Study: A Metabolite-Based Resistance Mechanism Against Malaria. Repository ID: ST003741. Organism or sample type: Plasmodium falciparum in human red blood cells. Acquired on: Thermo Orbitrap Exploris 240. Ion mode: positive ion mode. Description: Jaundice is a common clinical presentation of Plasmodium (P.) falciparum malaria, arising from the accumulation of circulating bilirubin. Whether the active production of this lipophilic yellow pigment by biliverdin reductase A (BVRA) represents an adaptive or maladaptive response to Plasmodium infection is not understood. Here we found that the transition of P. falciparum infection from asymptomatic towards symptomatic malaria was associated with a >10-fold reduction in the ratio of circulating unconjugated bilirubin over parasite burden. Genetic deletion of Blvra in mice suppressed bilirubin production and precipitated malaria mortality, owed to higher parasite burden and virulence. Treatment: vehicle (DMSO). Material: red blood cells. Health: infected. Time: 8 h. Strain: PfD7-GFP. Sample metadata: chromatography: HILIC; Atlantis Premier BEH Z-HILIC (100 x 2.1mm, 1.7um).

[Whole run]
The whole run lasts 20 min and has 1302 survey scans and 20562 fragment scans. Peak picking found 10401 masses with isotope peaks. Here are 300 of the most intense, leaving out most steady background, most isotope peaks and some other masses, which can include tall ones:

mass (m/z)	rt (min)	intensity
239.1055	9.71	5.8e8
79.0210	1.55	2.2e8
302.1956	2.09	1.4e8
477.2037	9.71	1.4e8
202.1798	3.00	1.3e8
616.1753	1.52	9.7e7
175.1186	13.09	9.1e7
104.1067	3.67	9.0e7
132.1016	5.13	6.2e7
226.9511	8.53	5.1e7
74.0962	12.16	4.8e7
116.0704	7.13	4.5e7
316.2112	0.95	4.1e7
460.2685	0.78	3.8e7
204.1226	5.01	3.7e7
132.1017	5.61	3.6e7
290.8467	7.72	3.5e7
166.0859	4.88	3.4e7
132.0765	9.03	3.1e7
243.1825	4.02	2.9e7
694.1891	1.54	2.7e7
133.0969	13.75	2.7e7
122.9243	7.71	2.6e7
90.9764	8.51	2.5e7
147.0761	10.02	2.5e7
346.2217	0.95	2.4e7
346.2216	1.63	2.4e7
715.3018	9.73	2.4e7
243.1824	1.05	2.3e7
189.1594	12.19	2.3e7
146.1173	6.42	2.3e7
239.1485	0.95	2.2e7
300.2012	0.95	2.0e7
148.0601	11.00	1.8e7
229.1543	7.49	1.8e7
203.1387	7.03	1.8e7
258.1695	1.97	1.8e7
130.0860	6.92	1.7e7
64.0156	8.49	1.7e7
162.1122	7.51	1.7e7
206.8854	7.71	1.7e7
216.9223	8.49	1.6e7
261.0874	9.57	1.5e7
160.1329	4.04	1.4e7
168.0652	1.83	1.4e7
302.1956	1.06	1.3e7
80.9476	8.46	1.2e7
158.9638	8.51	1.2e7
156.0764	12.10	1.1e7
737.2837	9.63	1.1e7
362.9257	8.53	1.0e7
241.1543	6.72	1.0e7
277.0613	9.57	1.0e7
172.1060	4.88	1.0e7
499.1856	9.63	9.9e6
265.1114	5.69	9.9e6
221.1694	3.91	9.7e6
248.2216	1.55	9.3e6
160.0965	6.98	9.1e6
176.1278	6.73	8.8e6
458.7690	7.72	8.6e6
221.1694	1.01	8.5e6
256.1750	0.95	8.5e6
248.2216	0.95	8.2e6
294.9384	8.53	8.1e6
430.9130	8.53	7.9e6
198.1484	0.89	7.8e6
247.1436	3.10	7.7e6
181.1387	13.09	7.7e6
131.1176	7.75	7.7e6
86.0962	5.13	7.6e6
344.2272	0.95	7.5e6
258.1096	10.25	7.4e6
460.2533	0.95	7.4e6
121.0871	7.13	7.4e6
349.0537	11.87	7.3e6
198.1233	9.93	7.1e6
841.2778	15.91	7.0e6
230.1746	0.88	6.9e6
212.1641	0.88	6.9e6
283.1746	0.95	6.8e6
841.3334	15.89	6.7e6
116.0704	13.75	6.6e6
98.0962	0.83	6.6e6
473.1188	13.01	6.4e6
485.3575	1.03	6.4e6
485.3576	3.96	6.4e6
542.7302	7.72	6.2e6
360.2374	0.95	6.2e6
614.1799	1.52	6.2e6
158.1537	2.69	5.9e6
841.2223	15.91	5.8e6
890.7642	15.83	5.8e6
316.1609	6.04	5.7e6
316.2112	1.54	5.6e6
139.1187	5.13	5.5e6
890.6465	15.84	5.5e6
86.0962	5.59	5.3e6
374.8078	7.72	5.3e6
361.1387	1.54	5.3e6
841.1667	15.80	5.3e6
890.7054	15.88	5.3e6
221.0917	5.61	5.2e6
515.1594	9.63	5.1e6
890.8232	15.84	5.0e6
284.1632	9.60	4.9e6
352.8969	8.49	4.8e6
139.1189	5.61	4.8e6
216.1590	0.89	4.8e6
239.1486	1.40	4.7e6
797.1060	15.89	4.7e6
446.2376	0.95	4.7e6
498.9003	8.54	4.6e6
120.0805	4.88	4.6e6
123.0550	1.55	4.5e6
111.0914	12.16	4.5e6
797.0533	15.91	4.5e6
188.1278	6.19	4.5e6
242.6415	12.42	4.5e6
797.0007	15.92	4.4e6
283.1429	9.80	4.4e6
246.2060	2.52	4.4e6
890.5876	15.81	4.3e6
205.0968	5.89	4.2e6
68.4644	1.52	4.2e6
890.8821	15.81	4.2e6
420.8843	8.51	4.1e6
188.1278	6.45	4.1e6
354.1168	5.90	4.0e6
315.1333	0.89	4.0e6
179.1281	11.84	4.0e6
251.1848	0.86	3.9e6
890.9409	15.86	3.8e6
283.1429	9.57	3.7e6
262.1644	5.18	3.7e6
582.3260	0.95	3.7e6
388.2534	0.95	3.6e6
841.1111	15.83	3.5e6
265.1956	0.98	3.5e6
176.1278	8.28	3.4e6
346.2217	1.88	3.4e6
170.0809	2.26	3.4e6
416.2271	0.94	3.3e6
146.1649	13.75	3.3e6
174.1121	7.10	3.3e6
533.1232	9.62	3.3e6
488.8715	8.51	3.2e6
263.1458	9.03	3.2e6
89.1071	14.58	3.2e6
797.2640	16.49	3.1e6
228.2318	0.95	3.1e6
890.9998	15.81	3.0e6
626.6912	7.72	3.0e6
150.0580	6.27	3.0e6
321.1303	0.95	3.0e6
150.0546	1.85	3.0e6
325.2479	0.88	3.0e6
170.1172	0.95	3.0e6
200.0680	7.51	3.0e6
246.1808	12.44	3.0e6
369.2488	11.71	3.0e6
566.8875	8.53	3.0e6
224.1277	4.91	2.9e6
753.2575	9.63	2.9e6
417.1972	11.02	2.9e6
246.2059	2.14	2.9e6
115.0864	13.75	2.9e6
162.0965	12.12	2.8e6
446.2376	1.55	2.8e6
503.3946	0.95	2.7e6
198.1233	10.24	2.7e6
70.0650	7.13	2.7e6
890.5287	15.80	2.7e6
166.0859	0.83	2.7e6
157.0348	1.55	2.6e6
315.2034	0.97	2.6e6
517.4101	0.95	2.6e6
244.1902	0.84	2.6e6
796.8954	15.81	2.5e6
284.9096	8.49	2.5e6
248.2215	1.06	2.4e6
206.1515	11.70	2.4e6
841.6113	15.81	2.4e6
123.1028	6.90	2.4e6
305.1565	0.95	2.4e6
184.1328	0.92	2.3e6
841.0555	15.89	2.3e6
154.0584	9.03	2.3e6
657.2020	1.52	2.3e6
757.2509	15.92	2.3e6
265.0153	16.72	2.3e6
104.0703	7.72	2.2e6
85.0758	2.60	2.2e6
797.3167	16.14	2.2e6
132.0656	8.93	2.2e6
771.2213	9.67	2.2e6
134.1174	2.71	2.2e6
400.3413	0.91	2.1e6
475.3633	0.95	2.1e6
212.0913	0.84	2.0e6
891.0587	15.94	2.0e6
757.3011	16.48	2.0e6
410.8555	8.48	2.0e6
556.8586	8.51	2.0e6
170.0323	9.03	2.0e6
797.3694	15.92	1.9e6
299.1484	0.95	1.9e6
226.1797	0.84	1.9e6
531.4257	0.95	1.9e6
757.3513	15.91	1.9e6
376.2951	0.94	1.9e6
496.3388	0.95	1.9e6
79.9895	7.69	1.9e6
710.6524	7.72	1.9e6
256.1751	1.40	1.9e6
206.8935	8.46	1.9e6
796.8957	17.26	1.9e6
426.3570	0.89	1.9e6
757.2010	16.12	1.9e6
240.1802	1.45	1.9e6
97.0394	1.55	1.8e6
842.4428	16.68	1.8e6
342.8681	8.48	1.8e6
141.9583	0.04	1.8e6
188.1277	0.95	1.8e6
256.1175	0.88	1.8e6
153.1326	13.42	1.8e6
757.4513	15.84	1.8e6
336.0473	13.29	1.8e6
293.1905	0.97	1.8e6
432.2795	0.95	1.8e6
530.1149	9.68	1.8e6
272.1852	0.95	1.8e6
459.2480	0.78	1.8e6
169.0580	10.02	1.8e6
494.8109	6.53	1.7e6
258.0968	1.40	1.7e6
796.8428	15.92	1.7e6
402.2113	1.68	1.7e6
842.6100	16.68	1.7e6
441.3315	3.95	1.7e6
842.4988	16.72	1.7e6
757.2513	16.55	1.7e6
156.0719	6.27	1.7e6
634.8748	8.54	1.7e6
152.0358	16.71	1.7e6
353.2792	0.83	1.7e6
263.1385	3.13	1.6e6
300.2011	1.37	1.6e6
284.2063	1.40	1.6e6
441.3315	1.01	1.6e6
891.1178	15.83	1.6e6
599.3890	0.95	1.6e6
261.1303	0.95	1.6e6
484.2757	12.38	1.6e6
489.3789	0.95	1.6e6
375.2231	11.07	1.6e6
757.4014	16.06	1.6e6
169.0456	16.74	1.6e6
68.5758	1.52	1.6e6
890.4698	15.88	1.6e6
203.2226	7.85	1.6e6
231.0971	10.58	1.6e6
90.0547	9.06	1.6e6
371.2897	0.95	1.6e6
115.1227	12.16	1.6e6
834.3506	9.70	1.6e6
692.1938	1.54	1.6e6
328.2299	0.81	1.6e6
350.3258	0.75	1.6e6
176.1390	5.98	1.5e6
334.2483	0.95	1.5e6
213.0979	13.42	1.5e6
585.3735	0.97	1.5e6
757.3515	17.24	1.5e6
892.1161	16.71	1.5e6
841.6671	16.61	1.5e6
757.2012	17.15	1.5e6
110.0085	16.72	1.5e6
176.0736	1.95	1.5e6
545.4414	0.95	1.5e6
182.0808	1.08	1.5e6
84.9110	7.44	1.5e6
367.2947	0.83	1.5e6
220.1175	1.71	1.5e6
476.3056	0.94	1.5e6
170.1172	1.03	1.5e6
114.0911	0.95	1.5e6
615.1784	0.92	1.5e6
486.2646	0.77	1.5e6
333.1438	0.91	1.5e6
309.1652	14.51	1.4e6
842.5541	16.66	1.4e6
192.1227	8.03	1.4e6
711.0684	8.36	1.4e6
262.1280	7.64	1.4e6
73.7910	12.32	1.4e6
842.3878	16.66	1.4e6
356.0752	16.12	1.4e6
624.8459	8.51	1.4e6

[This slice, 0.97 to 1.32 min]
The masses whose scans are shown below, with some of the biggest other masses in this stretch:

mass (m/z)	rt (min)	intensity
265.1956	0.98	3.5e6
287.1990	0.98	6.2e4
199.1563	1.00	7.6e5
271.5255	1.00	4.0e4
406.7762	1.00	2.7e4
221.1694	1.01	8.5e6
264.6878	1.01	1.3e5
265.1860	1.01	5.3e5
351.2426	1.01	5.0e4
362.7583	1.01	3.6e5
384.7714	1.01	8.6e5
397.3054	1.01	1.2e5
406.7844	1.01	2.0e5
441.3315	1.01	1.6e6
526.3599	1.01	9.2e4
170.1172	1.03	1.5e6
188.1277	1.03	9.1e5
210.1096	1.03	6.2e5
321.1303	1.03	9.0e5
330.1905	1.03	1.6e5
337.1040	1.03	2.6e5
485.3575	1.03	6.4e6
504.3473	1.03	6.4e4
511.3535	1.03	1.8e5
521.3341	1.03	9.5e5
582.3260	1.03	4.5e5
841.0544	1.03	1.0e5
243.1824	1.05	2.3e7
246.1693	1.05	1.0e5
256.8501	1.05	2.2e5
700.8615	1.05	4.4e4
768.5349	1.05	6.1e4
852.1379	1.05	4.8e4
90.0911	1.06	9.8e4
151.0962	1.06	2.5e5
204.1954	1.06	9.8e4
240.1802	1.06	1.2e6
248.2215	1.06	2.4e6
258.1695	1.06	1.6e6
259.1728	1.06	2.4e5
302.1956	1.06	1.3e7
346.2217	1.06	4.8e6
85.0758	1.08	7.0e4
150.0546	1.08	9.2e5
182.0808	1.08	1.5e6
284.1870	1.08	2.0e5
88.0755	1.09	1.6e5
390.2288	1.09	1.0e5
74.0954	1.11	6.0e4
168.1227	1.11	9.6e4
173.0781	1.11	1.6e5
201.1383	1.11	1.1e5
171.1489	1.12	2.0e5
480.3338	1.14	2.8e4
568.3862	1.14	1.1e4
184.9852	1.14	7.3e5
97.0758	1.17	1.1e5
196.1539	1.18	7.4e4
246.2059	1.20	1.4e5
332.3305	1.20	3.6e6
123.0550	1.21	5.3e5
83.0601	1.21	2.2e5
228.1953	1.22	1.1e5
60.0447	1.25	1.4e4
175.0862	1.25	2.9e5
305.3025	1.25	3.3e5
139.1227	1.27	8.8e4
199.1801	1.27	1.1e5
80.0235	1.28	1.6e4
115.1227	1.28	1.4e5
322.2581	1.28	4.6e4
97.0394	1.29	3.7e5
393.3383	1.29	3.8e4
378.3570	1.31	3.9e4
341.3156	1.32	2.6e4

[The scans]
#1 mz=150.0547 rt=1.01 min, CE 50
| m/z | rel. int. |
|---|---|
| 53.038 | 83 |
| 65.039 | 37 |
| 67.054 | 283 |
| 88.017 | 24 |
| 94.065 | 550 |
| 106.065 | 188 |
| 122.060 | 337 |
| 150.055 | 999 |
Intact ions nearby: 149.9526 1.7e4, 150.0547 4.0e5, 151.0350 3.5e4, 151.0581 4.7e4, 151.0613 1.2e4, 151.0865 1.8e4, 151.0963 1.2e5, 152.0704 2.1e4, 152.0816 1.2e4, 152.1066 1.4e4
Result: The ion is C8H8NO2+.
Assigned peaks: 53.038 C4H5+ | 65.039 C5H5+ | 67.054 C5H7+ | 94.065 C6H8N+ | 106.065 C7H8N+ | 122.060 C7H8NO+ | 150.055 C8H8NO2+ precursor

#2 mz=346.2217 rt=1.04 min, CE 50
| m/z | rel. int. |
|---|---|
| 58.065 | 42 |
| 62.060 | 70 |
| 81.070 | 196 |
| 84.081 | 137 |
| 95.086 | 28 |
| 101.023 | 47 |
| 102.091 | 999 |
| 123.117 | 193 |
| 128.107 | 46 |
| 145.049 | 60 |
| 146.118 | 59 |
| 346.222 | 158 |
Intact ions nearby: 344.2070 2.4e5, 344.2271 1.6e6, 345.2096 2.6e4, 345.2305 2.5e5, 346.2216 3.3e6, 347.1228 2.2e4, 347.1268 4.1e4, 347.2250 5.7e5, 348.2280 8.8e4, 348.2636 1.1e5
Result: The ion is C17H32NO6+.
Assigned peaks: 58.065 C3H8N+ | 62.060 C2H8NO+ | 81.070 C6H9+ | 84.081 C5H10N+ | 101.023 C4H5O3+ | 102.091 C5H12NO+ | 123.117 C9H15+ | 128.107 C7H14NO+ | 145.049 C6H9O4+ | 146.118 C7H16NO2+ | 346.222 C17H32NO6+ precursor

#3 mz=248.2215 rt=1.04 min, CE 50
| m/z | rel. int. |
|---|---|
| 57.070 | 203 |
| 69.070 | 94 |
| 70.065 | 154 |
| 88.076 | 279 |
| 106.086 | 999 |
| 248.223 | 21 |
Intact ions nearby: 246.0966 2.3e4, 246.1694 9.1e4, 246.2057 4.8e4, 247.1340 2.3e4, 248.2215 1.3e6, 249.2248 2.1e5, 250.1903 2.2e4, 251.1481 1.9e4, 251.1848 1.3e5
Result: The ion is C13H30NO3+. Likely class: Organonitrogen compounds.
Assigned peaks: 57.070 C4H9+ | 69.070 C5H9+ | 70.065 C4H8N+ | 88.076 C4H10NO+ | 106.086 C4H12NO2+ | 248.223 C13H30NO3+ precursor

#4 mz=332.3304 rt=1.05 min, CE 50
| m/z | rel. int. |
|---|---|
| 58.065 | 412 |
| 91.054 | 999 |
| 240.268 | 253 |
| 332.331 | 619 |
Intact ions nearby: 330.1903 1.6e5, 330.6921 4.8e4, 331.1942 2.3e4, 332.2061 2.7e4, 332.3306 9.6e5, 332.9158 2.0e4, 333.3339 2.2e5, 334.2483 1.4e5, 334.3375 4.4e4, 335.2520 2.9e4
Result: Benzyl-dimethyl-tetradecylammonium, CCCCCCCCCCCCCC[N+](C)(C)Cc1ccccc1 or a close isomer (C23H42N, [M]+). Likely class: Benzene and substituted derivatives.
Assigned peaks: 58.065 C3H8N+ | 91.054 C7H7+ | 240.268 C16H34N+ | 332.331 C23H42N+ precursor

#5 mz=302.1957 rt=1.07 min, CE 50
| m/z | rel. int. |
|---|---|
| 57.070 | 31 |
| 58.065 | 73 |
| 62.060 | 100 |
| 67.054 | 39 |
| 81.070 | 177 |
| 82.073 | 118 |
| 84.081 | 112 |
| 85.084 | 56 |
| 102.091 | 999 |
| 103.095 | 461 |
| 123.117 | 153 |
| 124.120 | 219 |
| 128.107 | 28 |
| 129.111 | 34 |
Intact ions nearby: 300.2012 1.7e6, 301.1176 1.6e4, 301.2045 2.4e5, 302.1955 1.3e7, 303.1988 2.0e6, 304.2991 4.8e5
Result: Tentatively CC1(C)CC(OC(=O)CCC(=O)O)CC(C)(C)N1CCO (C15H27NO5, [M+H]+).
Candidates for C15H27NO5 [M+H]+, with the chance of each: CC1(C)CC(OC(=O)CCC(=O)O)CC(C)(C)N1CCO 0.62 | CC1(C)CC(O)CC(C)(C)N1CCOC(=O)CCC(=O)O 0.05 | CCON1C(C)(C)CC(OC(=O)CCC(=O)O)CC1(C)C 0.04 | CC(O)N1C(C)(C)CC(OC(=O)CCC(=O)O)CC1(C)C 0.03 | none of these 0.26
Assigned peaks: 58.065 C3H8N+ | 62.060 C2H8NO+ | 81.070 C6H9+ | 84.081 C5H10N+ | 102.091 C5H12NO+ | 123.117 C9H15+

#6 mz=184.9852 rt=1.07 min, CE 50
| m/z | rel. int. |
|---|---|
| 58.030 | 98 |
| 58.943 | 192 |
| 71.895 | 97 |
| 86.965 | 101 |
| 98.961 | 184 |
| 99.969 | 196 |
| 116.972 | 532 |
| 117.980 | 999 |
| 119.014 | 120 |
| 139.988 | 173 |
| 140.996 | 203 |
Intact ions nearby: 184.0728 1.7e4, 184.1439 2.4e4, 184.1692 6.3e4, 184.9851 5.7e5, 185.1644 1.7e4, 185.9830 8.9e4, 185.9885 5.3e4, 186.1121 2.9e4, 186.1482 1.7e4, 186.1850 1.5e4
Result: Likely inorganic or metal-containing ion.

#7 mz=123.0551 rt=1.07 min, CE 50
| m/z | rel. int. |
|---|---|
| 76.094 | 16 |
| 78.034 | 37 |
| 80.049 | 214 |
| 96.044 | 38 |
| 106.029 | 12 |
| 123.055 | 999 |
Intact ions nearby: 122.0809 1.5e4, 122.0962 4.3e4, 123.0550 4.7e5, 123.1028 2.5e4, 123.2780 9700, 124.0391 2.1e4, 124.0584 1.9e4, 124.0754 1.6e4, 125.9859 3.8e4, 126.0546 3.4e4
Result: Likely Nicotinamide, NC(=O)c1cccnc1 or a close isomer (C6H6N2O, [M+H]+).
Candidates for C6H6N2O [M+H]+, with the chance of each: Nicotinamide, NC(=O)c1cccnc1 0.45 | none of these 0.55
Assigned peaks: 78.034 C5H4N+ | 80.049 C5H6N+ | 96.044 C5H6NO+ | 106.029 C6H4NO+ | 123.055 C6H7N2O+ precursor

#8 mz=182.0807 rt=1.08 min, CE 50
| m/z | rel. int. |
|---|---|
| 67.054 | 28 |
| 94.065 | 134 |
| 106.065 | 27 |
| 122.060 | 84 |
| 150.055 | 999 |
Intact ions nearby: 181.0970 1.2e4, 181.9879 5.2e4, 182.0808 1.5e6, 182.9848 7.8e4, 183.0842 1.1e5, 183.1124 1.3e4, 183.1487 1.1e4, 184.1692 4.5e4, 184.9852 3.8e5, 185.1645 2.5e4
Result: Ion C9H12NO3+, likely [M+H]+ of C9H11NO3; structure open.
Candidates for C9H11NO3 [M+H]+, with the chance of each: 3-hydroxy-5-(methoxymethyl)-2-methylpyridine-4-carbaldehyde, COCc1cnc(C)c(O)c1C=O 0.13 | 1-methoxy-6-methyl-1,3-dihydrofuro[3,4-c]pyridin-7-ol, COC1OCc2cnc(C)c(O)c21 0.07 | none of these 0.80
Assigned peaks: 94.065 C6H8N+ | 122.060 C7H8NO+ | 150.055 C8H8NO2+

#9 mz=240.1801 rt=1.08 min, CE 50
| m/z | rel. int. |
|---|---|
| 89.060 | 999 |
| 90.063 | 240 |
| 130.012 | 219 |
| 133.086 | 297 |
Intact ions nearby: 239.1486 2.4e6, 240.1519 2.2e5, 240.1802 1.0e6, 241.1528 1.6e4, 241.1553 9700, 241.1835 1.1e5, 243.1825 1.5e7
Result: Tentative composition C10H26NO5+.
Assigned peaks: 89.060 C4H9O2+

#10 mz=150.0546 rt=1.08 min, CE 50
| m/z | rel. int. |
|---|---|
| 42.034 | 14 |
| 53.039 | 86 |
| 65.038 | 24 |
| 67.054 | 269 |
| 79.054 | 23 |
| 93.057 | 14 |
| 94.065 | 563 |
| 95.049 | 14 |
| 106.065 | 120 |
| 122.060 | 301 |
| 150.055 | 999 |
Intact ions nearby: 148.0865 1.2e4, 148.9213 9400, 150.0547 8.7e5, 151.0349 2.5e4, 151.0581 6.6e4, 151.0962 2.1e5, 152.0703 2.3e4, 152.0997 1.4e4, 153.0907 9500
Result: Comes out with scan 8, whose fragments include this mass, so it may be a piece broken off in the ion source. Without that clue: The ion is C8H8NO2+.
Assigned peaks: 53.039 C4H5+ | 65.038 C5H5+ | 67.054 C5H7+ | 79.054 C6H7+ | 94.065 C6H8N+ | 106.065 C7H8N+ | 122.060 C7H8NO+ | 150.055 C8H8NO2+ precursor

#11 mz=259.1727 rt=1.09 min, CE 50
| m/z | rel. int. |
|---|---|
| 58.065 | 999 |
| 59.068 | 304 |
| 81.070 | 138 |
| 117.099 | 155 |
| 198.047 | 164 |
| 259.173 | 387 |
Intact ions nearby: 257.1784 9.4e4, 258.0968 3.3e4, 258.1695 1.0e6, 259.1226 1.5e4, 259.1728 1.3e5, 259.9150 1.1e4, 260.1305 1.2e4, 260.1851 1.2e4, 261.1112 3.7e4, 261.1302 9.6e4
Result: Ion C13H24NO4+, likely [M+H]+ of C13H23NO4; structure open. The selected precursor is its M+1 isotope peak.

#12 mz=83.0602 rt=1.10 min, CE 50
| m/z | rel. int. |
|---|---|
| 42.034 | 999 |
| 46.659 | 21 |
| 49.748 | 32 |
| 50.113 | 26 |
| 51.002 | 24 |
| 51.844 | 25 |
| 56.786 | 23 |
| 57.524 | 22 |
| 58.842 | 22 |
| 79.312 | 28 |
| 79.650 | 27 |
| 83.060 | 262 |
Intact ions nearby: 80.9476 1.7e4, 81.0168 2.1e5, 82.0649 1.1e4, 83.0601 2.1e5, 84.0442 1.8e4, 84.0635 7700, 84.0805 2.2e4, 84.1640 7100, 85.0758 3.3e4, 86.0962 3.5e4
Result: The ion is C4H7N2+. This scan alone may not settle the call.
Assigned peaks: 42.034 C2H4N+ | 83.060 C4H7N2+ precursor

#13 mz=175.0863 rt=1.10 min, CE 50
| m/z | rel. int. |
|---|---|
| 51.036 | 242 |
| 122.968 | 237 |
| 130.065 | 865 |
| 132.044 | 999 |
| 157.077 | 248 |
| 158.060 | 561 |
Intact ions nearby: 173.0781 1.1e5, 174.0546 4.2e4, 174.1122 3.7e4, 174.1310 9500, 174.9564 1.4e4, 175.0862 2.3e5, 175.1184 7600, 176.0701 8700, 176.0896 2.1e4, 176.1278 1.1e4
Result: The ion is C10H11N2O+.
Assigned peaks: 130.065 C9H8N+ | 132.044 C8H6NO+ | 158.060 C10H8NO+

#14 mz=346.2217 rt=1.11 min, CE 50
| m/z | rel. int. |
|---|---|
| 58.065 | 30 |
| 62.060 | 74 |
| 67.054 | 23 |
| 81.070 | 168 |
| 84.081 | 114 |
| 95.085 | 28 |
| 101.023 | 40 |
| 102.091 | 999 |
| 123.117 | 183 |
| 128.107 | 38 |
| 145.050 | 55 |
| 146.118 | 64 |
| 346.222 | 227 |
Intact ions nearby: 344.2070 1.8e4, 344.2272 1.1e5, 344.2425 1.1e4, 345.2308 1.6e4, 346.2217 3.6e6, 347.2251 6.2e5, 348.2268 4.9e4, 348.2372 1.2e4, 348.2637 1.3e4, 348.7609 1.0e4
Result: The ion is C17H32NO6+.
Assigned peaks: 62.060 C2H8NO+ | 81.070 C6H9+ | 84.081 C5H10N+ | 101.023 C4H5O3+ | 102.091 C5H12NO+ | 123.117 C9H15+ | 145.050 C6H9O4+ | 146.118 C7H16NO2+ | 346.222 C17H32NO6+ precursor

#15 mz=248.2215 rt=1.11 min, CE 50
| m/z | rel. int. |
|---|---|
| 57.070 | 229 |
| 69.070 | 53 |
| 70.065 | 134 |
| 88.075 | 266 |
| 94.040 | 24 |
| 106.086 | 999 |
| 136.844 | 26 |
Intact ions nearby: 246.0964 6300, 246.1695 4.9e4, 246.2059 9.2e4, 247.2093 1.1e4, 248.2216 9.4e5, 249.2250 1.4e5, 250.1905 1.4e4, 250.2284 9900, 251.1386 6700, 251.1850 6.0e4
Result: The ion is C13H30NO3+.
Assigned peaks: 57.070 C4H9+ | 69.070 C5H9+ | 70.065 C4H8N+ | 88.075 C4H10NO+ | 106.086 C4H12NO2+

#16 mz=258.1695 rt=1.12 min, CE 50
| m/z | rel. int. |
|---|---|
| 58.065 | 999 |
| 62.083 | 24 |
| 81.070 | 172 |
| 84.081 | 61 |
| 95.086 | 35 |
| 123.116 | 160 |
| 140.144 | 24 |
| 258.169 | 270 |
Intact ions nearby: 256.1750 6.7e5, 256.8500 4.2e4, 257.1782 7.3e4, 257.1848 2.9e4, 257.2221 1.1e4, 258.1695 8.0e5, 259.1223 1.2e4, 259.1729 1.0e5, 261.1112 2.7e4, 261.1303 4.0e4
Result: The ion is C13H24NO4+.
Assigned peaks: 58.065 C3H8N+ | 81.070 C6H9+ | 84.081 C5H10N+ | 123.116 C9H15+ | 258.169 C13H24NO4+ precursor

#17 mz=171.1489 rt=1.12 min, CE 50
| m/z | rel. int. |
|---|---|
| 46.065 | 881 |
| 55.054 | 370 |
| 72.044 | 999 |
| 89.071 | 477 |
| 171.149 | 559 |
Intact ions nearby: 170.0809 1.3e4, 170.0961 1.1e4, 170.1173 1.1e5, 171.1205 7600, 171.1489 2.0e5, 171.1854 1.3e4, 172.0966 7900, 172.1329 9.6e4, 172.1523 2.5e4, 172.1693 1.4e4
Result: Ion C9H19N2O+, likely [M+H]+ of C9H18N2O; structure open. Likely class: Organic carbonic acids and derivatives.
Candidates for C9H18N2O [M+H]+, with the chance of each: 3-Cyclohexyl-1,1-dimethylurea, CN(C)C(=O)NC1CCCCC1 0.19 | none of these 0.81
Assigned peaks: 46.065 C2H8N+ | 55.054 C4H7+ | 72.044 C3H6NO+ | 89.071 C3H9N2O+ | 171.149 C9H19N2O+ precursor

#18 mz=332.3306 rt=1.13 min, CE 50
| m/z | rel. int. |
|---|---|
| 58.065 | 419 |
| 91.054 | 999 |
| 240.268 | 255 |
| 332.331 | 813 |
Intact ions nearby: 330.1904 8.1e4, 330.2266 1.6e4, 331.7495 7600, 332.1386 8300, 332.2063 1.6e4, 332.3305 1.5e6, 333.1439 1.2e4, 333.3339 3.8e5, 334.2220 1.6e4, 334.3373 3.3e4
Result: Benzyl-dimethyl-tetradecylammonium, CCCCCCCCCCCCCC[N+](C)(C)Cc1ccccc1 or a close isomer (C23H42N, [M]+).
Assigned peaks: 58.065 C3H8N+ | 91.054 C7H7+ | 240.268 C16H34N+ | 332.331 C23H42N+ precursor

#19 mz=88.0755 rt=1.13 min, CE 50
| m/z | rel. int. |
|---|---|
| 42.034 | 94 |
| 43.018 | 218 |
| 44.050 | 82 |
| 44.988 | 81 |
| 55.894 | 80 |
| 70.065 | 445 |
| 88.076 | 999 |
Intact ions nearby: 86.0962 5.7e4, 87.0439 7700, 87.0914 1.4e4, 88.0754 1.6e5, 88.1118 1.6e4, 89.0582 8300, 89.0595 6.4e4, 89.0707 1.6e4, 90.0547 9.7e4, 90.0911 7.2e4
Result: The ion is C4H10NO+. Possibly formed in the source.
Assigned peaks: 42.034 C2H4N+ | 43.018 C2H3O+ | 44.050 C2H6N+ | 70.065 C4H8N+ | 88.076 C4H10NO+ precursor

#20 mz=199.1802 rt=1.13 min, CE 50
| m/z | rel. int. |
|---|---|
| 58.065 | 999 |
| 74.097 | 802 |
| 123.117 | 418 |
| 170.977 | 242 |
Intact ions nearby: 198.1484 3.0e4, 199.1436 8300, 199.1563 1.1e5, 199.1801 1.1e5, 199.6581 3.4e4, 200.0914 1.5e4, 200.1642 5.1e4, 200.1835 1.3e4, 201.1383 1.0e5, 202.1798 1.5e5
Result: The ion is C11H23N2O+.
Candidates for C11H22N2O [M+H]+, with the chance of each: 2,5-bis[(dimethylamino)methyl]cyclopentan-1-one, CN(C)CC1CCC(CN(C)C)C1=O 0.28 | N-(2,2,6,6-tetramethylpiperidin-4-yl)acetamide, CC(=O)NC1CC(C)(C)NC(C)(C)C1 0.07 | none of these 0.65
Assigned peaks: 58.065 C3H8N+ | 74.097 C4H12N+ | 123.117 C9H15+

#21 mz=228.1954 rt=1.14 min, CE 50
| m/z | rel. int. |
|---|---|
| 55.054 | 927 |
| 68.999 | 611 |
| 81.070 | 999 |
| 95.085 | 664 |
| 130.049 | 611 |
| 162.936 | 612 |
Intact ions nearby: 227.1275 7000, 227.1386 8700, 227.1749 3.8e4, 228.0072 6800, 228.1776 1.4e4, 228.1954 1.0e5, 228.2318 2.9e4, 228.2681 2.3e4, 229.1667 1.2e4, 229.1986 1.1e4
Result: The ion is C13H26NO2+.
Assigned peaks: 55.054 C4H7+ | 81.070 C6H9+ | 95.085 C7H11+

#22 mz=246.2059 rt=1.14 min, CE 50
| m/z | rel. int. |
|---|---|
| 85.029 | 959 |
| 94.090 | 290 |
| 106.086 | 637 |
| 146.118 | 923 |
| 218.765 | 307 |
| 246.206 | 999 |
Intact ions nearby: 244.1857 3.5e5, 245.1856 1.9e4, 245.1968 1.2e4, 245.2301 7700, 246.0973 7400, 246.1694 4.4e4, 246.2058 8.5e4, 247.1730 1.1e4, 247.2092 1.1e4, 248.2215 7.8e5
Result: The ion is C13H28NO3+.
Assigned peaks: 85.029 C4H5O2+ | 106.086 C4H12NO2+ | 146.118 C7H16NO2+ | 246.206 C13H28NO3+ precursor

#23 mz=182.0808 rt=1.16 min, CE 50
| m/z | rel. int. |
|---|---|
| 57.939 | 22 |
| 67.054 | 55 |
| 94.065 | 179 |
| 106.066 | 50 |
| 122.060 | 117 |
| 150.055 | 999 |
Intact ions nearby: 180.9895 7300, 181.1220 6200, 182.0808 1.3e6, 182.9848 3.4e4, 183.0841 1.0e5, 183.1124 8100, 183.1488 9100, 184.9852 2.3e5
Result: Ion C9H12NO3+, likely [M+H]+ of C9H11NO3; structure open.
Candidates for C9H11NO3 [M+H]+, with the chance of each: 3-hydroxy-5-(methoxymethyl)-2-methylpyridine-4-carbaldehyde, COCc1cnc(C)c(O)c1C=O 0.13 | 1-methoxy-6-methyl-1,3-dihydrofuro[3,4-c]pyridin-7-ol, COC1OCc2cnc(C)c(O)c21 0.07 | none of these 0.80
Assigned peaks: 67.054 C5H7+ | 94.065 C6H8N+ | 106.066 C7H8N+ | 122.060 C7H8NO+ | 150.055 C8H8NO2+

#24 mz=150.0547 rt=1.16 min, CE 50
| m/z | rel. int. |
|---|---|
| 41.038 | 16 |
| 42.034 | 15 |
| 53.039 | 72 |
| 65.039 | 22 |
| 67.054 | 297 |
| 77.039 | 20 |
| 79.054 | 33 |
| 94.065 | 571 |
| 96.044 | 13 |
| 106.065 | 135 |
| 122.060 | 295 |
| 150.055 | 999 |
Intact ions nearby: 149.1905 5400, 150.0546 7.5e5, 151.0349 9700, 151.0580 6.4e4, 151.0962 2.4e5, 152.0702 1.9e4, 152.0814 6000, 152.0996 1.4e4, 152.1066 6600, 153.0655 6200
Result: Elutes with scan 8, which has this ion among its fragments, so it may be a piece broken off in the ion source. From this scan alone: The ion is C8H8NO2+.
Assigned peaks: 53.039 C4H5+ | 67.054 C5H7+ | 79.054 C6H7+ | 94.065 C6H8N+ | 106.065 C7H8N+ | 122.060 C7H8NO+ | 150.055 C8H8NO2+ precursor

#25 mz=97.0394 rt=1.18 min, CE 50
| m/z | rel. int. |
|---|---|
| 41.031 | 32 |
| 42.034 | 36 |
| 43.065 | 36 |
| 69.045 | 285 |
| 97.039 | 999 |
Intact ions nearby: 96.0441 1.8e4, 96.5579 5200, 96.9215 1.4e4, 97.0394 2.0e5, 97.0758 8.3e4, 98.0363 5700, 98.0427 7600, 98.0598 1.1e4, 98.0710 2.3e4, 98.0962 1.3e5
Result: Ion C4H5N2O+, likely [M+H]+ of C4H4N2O; structure open.
Candidates for C4H4N2O [M+H]+, with the chance of each: Pyrimidone, Oc1ncccn1 0.16 | 1H-imidazole-5-carbaldehyde, O=Cc1cnc[nH]1 0.15 | 2-Hydroxypyrazine, O=c1cncc[nH]1 0.04 | none of these 0.65
Assigned peaks: 42.034 C2H4N+ | 69.045 C3H5N2+ | 97.039 C4H5N2O+ precursor

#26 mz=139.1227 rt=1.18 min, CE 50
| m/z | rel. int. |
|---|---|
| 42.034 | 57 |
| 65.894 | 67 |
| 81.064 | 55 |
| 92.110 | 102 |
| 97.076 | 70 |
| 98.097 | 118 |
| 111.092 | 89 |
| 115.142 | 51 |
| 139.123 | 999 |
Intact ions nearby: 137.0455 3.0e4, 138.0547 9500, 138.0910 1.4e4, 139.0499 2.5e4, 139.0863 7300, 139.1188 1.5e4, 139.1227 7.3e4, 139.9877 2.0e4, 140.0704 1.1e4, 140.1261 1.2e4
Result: The ion is C8H15N2+.
Assigned peaks: 42.034 C2H4N+ | 97.076 C5H9N2+ | 98.097 C6H12N+ | 111.092 C6H11N2+ | 139.123 C8H15N2+ precursor

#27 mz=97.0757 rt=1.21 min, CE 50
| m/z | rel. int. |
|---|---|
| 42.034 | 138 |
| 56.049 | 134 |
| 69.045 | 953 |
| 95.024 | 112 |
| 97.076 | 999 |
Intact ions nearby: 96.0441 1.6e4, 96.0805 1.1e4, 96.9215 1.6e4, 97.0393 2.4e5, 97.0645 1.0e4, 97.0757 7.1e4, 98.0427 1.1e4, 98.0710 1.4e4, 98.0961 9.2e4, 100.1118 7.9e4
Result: Ion C5H9N2+, likely [M+H]+ of C5H8N2; structure open.
Assigned peaks: 42.034 C2H4N+ | 56.049 C3H6N+ | 69.045 C3H5N2+ | 97.076 C5H9N2+ precursor

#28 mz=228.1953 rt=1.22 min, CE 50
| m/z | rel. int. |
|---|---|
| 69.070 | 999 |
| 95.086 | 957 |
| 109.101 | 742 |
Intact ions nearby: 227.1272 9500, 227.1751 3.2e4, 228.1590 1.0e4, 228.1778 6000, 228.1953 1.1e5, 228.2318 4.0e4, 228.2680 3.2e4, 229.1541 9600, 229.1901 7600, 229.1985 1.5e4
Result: The ion is C13H26NO2+.
Assigned peaks: 69.070 C5H9+ | 95.086 C7H11+ | 109.101 C8H13+

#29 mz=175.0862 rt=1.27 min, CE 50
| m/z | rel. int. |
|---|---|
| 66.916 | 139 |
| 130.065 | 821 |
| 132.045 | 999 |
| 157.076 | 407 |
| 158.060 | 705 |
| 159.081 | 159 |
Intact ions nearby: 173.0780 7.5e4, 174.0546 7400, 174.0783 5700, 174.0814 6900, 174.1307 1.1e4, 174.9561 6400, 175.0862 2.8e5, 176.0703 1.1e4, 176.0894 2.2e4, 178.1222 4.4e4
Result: The ion is C10H11N2O+.
Assigned peaks: 130.065 C9H8N+ | 132.045 C8H6NO+ | 157.076 C10H9N2+ | 158.060 C10H8NO+

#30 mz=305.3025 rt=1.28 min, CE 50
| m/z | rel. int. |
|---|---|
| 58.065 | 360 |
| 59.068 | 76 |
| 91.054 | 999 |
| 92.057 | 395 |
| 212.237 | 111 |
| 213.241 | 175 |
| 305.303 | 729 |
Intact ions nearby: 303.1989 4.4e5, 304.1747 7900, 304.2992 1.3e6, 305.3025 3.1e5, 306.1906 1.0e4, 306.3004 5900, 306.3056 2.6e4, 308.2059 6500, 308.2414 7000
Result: Benzododecinium, CCCCCCCCCCCC[N+](C)(C)Cc1ccccc1 or a close isomer (C21H38N, [M]+). The selected precursor is its M+1 isotope peak.

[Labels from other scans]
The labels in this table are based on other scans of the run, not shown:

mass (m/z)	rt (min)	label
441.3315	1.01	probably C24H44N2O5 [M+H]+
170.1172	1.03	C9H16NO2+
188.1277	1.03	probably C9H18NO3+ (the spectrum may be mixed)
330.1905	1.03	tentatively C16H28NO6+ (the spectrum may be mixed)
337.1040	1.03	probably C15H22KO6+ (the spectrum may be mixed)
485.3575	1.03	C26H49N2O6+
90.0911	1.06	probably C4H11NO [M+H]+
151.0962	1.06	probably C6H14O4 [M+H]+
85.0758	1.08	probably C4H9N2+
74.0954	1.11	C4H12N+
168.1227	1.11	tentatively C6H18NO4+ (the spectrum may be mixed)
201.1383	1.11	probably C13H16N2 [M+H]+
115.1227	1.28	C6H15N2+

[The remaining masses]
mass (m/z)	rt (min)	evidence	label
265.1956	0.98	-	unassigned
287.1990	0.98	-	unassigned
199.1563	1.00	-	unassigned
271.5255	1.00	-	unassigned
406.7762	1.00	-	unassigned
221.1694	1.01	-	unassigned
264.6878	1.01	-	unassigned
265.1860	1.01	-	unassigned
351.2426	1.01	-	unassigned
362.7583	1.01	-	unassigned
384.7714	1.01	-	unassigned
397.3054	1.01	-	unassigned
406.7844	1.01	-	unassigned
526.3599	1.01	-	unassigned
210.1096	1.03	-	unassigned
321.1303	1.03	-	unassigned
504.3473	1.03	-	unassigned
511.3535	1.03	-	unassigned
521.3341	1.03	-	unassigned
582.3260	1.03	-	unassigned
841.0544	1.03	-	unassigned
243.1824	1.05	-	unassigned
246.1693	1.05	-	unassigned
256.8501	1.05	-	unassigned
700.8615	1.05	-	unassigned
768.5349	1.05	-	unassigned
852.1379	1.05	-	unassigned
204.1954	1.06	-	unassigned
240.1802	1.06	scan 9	tentatively C10H26NO5+
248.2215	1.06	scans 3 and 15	C13H30NO3+
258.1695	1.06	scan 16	C13H24NO4+
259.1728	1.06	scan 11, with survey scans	probably an isotope peak of 256.1750
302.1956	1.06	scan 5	tentatively CC1(C)CC(OC(=O)CCC(=O)O)CC(C)(C)N1CCO, C15H27NO5 [M+H]+, usually a lab contaminant
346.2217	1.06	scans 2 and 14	C17H32NO6+
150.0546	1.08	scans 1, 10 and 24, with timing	C8H8NO2+, probably an in-source fragment of the molecule that gives 182.0808 (C9H11NO3)
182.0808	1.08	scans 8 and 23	probably C9H11NO3 [M+H]+
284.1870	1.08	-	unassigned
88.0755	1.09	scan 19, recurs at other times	C4H10NO+ (perhaps background, or a peak's tail)
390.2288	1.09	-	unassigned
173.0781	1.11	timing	probably [M+Na]+ of the molecule that gives 151.0962 (C6H14O4)
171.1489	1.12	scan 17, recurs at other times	probably C9H18N2O [M+H]+ (perhaps background, or a peak's tail)
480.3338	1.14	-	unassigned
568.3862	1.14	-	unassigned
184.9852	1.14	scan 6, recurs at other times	probably an inorganic or metal-containing ion (perhaps background, or a peak's tail)
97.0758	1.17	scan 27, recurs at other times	probably C5H8N2 [M+H]+ (perhaps background, or a peak's tail)
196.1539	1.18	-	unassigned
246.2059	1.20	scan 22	C13H28NO3+
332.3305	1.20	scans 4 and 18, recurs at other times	Benzyl-dimethyl-tetradecylammonium or an isomer, C23H42N [M]+, usually a lab contaminant (perhaps background, or a peak's tail)
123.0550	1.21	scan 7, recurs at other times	likely Nicotinamide or an isomer, C6H6N2O [M+H]+ (perhaps background, or a peak's tail)
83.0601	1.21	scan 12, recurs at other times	probably C4H7N2+ (perhaps background, or a peak's tail)
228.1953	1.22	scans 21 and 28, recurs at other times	C13H26NO2+ (perhaps background, or a peak's tail)
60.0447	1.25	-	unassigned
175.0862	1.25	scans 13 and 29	C10H11N2O+
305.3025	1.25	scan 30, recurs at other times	perhaps an isotope peak of C21H38N+ (perhaps background, or a peak's tail)
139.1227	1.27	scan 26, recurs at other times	C8H15N2+ (perhaps background, or a peak's tail)
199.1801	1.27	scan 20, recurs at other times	C11H23N2O+ (perhaps background, or a peak's tail)
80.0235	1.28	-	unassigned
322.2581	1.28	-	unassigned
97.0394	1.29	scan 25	probably C4H4N2O [M+H]+
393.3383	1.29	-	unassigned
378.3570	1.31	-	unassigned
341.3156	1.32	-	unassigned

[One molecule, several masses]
- At 1.06 min, 2 masses probably come from one molecule, C6H14O4: 151.0962 [M+H]+ and 173.0781 [M+Na]+.
- At 1.08 min, 2 masses probably come from one molecule, C9H11NO3: 182.0808 [M+H]+ and 150.0546 fragment.